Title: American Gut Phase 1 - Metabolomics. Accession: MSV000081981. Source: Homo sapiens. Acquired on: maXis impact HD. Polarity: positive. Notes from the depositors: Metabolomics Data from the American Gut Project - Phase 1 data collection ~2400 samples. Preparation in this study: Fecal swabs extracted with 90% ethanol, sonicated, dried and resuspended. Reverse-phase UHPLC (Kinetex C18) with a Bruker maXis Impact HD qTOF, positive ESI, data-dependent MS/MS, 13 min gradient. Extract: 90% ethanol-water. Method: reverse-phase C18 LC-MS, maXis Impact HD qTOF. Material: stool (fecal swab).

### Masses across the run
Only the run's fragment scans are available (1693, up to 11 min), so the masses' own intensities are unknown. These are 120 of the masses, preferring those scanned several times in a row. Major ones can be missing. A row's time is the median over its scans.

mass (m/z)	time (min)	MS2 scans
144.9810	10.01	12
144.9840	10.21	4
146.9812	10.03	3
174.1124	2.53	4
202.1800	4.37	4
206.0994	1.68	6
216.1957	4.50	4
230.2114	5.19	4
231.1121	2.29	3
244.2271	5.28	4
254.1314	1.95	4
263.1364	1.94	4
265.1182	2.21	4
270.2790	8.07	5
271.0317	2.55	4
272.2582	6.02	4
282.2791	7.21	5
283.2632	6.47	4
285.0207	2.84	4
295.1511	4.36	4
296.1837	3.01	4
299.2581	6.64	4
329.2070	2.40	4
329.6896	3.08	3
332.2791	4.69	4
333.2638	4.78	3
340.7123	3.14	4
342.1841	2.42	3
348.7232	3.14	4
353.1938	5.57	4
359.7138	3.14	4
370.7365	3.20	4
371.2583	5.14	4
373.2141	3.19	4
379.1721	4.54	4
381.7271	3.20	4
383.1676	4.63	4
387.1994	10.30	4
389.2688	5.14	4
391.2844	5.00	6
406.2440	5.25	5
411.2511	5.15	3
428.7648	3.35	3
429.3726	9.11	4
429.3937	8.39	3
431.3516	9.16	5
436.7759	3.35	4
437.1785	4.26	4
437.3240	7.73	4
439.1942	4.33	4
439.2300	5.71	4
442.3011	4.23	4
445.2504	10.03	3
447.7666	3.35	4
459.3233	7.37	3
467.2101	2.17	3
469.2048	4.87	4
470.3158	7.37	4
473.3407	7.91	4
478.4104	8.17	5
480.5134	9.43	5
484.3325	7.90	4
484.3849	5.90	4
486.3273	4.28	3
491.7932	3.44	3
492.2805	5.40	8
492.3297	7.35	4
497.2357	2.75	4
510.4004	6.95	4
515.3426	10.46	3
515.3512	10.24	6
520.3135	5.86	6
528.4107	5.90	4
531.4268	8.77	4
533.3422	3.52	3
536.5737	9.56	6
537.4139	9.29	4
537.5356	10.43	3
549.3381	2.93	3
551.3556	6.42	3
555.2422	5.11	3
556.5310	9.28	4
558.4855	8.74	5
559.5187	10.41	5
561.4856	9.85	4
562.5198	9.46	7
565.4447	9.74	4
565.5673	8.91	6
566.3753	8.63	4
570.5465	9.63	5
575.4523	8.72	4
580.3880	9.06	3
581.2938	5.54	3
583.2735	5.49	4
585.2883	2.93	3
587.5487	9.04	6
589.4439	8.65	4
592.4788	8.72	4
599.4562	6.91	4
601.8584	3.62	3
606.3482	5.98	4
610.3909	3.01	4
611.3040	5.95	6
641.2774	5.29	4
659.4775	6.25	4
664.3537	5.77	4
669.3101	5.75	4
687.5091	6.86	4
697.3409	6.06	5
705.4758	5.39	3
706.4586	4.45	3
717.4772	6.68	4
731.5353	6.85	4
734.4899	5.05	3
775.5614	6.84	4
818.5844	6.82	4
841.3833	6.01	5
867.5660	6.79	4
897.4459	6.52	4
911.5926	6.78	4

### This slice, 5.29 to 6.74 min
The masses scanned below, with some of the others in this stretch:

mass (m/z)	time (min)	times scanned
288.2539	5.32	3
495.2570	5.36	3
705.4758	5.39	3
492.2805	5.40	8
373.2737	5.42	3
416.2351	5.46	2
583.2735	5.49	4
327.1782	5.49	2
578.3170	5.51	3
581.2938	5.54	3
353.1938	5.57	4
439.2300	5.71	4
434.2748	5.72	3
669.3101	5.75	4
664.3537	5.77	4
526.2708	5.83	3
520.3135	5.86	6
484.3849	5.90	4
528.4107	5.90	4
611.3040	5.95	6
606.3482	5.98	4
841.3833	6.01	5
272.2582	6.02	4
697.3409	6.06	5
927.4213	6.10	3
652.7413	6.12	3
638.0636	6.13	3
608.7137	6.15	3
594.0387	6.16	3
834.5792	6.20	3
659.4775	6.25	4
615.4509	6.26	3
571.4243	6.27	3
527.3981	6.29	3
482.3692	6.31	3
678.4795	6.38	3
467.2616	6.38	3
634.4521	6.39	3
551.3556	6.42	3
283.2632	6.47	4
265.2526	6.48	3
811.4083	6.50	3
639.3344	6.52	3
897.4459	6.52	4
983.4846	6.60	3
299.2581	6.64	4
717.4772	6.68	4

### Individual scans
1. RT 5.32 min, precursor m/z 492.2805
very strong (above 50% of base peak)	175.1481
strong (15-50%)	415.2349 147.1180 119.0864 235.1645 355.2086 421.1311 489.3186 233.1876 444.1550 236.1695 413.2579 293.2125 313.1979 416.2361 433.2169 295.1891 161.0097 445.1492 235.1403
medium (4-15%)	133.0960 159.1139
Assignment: The ion is C23H42NO10+. A better scan would help confirm this.

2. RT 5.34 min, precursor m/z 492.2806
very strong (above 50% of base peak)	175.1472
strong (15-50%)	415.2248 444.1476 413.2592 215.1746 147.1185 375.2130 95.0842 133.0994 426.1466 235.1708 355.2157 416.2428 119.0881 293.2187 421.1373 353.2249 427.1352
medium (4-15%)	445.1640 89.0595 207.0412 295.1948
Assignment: Tentative composition C30H36F2N3O+. A better scan would help confirm this.

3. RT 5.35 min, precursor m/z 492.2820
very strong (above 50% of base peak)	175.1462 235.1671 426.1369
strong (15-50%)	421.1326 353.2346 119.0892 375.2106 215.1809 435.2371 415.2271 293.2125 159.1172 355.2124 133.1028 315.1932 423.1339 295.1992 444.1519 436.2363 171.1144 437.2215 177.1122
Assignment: Tentative composition C30H36F2N3O+. A better scan would help confirm this. Much of the strong signal is not assigned to this ion.

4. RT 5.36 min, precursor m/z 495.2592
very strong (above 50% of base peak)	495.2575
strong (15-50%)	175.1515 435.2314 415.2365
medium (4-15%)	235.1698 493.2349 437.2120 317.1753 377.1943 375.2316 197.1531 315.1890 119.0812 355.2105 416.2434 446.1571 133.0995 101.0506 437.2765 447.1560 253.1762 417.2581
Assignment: Tentative composition C26H39O9+. A better scan would help confirm this.

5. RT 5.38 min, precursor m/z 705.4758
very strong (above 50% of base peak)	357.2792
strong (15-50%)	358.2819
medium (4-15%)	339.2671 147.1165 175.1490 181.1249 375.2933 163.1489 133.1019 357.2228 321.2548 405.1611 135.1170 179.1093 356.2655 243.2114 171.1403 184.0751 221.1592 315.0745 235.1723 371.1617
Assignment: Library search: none. No formula scored well. Small ions: 147.1165 C11H15+, 135.1170 C10H15+.

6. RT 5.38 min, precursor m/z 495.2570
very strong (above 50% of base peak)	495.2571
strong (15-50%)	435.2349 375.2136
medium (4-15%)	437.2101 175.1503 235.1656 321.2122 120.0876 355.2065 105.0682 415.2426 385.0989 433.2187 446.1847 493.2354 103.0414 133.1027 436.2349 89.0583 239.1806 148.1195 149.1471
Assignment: Tentative composition C24H40NaO9+.

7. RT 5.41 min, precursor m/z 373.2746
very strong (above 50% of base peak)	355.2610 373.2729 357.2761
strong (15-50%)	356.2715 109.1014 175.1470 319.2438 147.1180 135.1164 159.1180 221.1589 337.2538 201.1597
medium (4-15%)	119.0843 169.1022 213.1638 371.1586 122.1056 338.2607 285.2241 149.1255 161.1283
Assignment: The ion is C24H37O3+.

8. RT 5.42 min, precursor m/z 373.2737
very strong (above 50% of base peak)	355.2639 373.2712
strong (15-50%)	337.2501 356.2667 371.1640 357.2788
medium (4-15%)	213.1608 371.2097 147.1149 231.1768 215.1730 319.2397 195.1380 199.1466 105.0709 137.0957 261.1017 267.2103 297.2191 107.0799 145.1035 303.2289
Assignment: The ion is C24H37O3+.

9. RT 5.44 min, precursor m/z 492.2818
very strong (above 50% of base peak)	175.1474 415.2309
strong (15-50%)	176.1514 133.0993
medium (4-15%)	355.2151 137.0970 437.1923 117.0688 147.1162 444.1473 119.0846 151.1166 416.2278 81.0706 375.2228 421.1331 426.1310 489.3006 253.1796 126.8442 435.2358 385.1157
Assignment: Likely formula C23H38O10 ([M+NH4]+, ion C23H42NO10+). A better scan would help confirm this. Confidence 0.83.
Peak assignments:
m/z 416.2278 C20H34NO8+ (loss of C3H8O2)
m/z 415.2309 C21H35O8+ (loss of C2H7NO2)
m/z 253.1796 C15H25O3+
m/z 175.1474 C13H19+
m/z 147.1162 C11H15+
m/z 119.0846 C9H11+
m/z 117.0688 C9H9+
m/z 81.0706 C6H9+

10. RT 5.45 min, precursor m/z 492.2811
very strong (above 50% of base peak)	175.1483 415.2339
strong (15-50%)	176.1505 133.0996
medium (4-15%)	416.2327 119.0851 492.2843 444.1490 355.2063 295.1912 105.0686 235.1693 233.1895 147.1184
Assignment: The ion is C23H42NO10+. A better scan would help confirm this.

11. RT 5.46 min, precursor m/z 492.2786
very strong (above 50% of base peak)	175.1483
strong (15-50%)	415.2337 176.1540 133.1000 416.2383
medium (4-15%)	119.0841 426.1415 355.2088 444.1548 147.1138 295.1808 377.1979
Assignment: Likely formula C23H38O10 ([M+NH4]+, ion C23H42NO10+). A better scan would help confirm this. Confidence 0.86.
Peak assignments:
m/z 175.1483 C13H19+

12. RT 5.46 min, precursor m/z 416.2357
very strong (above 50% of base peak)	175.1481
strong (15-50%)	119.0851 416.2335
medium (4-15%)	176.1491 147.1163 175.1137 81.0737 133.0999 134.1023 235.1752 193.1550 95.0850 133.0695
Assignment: Tentatively Cc1cc(C(C)(C)C)cc(C)c1CN1CCN(c2ccc(S(N)(=O)=O)cc2)CC1 (C23H33N3O2S, [M+H]+). Confidence 0.50.
Ranked candidates for C23H33N3O2S [M+H]+:
Cc1cc(C(C)(C)C)cc(C)c1CN1CCN(c2ccc(S(N)(=O)=O)cc2)CC1 (50%)
none of these (50%)
Peak assignments:
m/z 416.2335 precursor
m/z 175.1481 C13H19+
m/z 147.1163 C11H15+
m/z 119.0851 C9H11+
m/z 95.0850 C7H11+

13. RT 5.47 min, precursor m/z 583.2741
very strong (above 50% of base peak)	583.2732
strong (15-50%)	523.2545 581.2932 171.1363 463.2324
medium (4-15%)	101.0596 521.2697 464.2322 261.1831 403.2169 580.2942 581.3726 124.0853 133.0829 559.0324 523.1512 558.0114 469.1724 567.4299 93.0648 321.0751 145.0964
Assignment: Tentative composition C27H44NaO12+. A better scan would help confirm this.

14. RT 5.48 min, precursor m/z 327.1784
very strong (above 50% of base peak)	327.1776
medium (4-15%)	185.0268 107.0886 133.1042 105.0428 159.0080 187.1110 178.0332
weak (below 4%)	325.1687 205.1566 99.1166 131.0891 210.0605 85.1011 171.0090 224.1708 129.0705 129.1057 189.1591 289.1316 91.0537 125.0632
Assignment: Tentative composition C20H24NO3+. The selected precursor is its M+1 isotope peak.

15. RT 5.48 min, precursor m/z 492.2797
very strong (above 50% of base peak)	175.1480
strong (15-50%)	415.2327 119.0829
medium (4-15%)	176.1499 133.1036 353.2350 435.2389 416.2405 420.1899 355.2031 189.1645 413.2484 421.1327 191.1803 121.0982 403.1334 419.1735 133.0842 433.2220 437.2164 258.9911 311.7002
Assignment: Likely formula C23H38O10 ([M+NH4]+, ion C23H42NO10+). A better scan would help confirm this. Confidence 0.87.
Peak assignments:
m/z 416.2405 C21H36O8+•
m/z 415.2327 C21H35O8+ (loss of C2H7NO2)
m/z 175.1480 C13H19+

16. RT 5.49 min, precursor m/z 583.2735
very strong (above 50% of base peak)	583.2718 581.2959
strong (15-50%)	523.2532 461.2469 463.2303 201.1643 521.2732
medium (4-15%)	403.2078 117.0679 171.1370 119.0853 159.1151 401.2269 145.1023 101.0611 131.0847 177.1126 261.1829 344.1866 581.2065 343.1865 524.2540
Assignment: Tentative composition C27H44NaO12+. A better scan would help confirm this.

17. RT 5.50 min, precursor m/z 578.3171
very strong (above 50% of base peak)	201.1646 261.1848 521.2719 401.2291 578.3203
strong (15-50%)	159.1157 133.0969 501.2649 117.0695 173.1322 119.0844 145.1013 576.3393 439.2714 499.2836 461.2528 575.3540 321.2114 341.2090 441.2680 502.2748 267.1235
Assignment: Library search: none. No formula scored well. Small ions: 173.1322 C13H17+, 145.1013 C11H13+, 117.0695 C9H9+.

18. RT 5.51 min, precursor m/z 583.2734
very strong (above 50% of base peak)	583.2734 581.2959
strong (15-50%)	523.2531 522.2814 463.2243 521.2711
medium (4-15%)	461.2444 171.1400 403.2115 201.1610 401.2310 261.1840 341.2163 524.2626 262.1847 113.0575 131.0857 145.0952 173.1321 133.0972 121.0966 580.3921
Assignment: Tentative composition C27H44NaO12+. A better scan would help confirm this.

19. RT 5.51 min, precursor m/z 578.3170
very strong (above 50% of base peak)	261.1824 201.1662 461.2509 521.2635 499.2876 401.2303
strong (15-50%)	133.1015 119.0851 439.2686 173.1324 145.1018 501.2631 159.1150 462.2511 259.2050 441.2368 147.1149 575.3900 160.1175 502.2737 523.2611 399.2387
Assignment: Tentative composition C27H48NO12+.

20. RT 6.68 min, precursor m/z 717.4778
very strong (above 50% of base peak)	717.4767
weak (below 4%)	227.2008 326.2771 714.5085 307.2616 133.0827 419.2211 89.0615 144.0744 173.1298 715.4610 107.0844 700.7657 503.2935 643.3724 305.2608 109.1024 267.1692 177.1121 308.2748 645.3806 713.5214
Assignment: Tentative composition C38H69O12+. A better scan would help confirm this.

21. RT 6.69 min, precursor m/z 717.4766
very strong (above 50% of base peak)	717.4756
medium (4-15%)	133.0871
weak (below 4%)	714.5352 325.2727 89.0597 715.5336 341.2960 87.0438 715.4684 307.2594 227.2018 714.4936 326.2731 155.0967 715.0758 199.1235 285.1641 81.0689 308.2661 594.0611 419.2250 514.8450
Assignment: Tentative composition C38H69O12+. A better scan would help confirm this.

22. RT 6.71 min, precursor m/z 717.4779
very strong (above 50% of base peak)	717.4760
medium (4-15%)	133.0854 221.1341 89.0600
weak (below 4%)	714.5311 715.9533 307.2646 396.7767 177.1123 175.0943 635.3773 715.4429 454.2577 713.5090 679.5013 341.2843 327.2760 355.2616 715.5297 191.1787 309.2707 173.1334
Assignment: Tentative composition C38H69O12+.

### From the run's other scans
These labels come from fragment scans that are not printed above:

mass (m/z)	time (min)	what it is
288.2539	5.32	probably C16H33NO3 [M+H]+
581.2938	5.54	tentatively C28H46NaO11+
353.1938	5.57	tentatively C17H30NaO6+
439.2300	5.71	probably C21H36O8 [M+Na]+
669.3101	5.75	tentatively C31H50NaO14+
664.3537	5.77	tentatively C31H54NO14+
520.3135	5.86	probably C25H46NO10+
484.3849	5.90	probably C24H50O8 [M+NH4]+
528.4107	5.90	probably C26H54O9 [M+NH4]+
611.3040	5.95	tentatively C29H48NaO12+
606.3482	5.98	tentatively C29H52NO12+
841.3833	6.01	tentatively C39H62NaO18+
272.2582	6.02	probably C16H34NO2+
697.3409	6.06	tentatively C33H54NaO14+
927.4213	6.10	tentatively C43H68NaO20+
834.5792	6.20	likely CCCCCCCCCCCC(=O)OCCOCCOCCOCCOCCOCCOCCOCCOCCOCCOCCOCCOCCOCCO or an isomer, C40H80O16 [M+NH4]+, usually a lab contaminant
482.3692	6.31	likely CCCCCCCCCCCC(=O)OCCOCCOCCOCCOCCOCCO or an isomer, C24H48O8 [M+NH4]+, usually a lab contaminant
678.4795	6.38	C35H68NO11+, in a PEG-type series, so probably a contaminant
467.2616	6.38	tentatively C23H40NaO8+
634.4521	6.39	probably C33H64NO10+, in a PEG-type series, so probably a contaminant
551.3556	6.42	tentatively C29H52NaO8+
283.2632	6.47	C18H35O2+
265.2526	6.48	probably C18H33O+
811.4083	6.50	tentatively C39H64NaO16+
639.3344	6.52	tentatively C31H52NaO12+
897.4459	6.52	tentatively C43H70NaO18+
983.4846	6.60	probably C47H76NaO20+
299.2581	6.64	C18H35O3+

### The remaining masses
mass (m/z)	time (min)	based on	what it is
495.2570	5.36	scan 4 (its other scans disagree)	tentatively C26H39O9+
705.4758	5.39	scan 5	no label
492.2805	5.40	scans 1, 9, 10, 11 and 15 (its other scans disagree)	probably C23H38O10 [M+NH4]+
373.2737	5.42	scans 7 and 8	probably C24H37O3+
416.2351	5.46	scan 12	tentatively Cc1cc(C(C)(C)C)cc(C)c1CN1CCN(c2ccc(S(N)(=O)=O)cc2)CC1, C23H33N3O2S [M+H]+
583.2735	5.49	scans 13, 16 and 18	tentatively C27H44NaO12+
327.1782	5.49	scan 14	perhaps an isotope peak of C20H24NO3+
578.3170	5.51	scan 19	tentatively C27H48NO12+
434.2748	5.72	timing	probably [M+NH4]+ of the molecule that gives 439.2300 (C21H36O8)
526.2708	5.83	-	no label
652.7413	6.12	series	likely a PEG-type polymer or detergent, in a series with steps of C2H4O
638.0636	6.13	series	likely a PEG-type polymer or detergent, in a series with steps of C2H4O
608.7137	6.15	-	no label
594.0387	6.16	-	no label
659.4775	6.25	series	likely a PEG-type polymer or detergent, in a series with steps of C2H4O
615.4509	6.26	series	likely a PEG-type polymer or detergent, in a series with steps of C2H4O
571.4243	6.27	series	likely a PEG-type polymer or detergent, in a series with steps of C2H4O
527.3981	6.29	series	likely a PEG-type polymer or detergent, in a series with steps of C2H4O
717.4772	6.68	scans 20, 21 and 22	tentatively C38H69O12+

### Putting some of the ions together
- At 5.71 min, 2 masses probably come from one molecule, C21H36O8: 439.2300 [M+Na]+ and 434.2748 [M+NH4]+.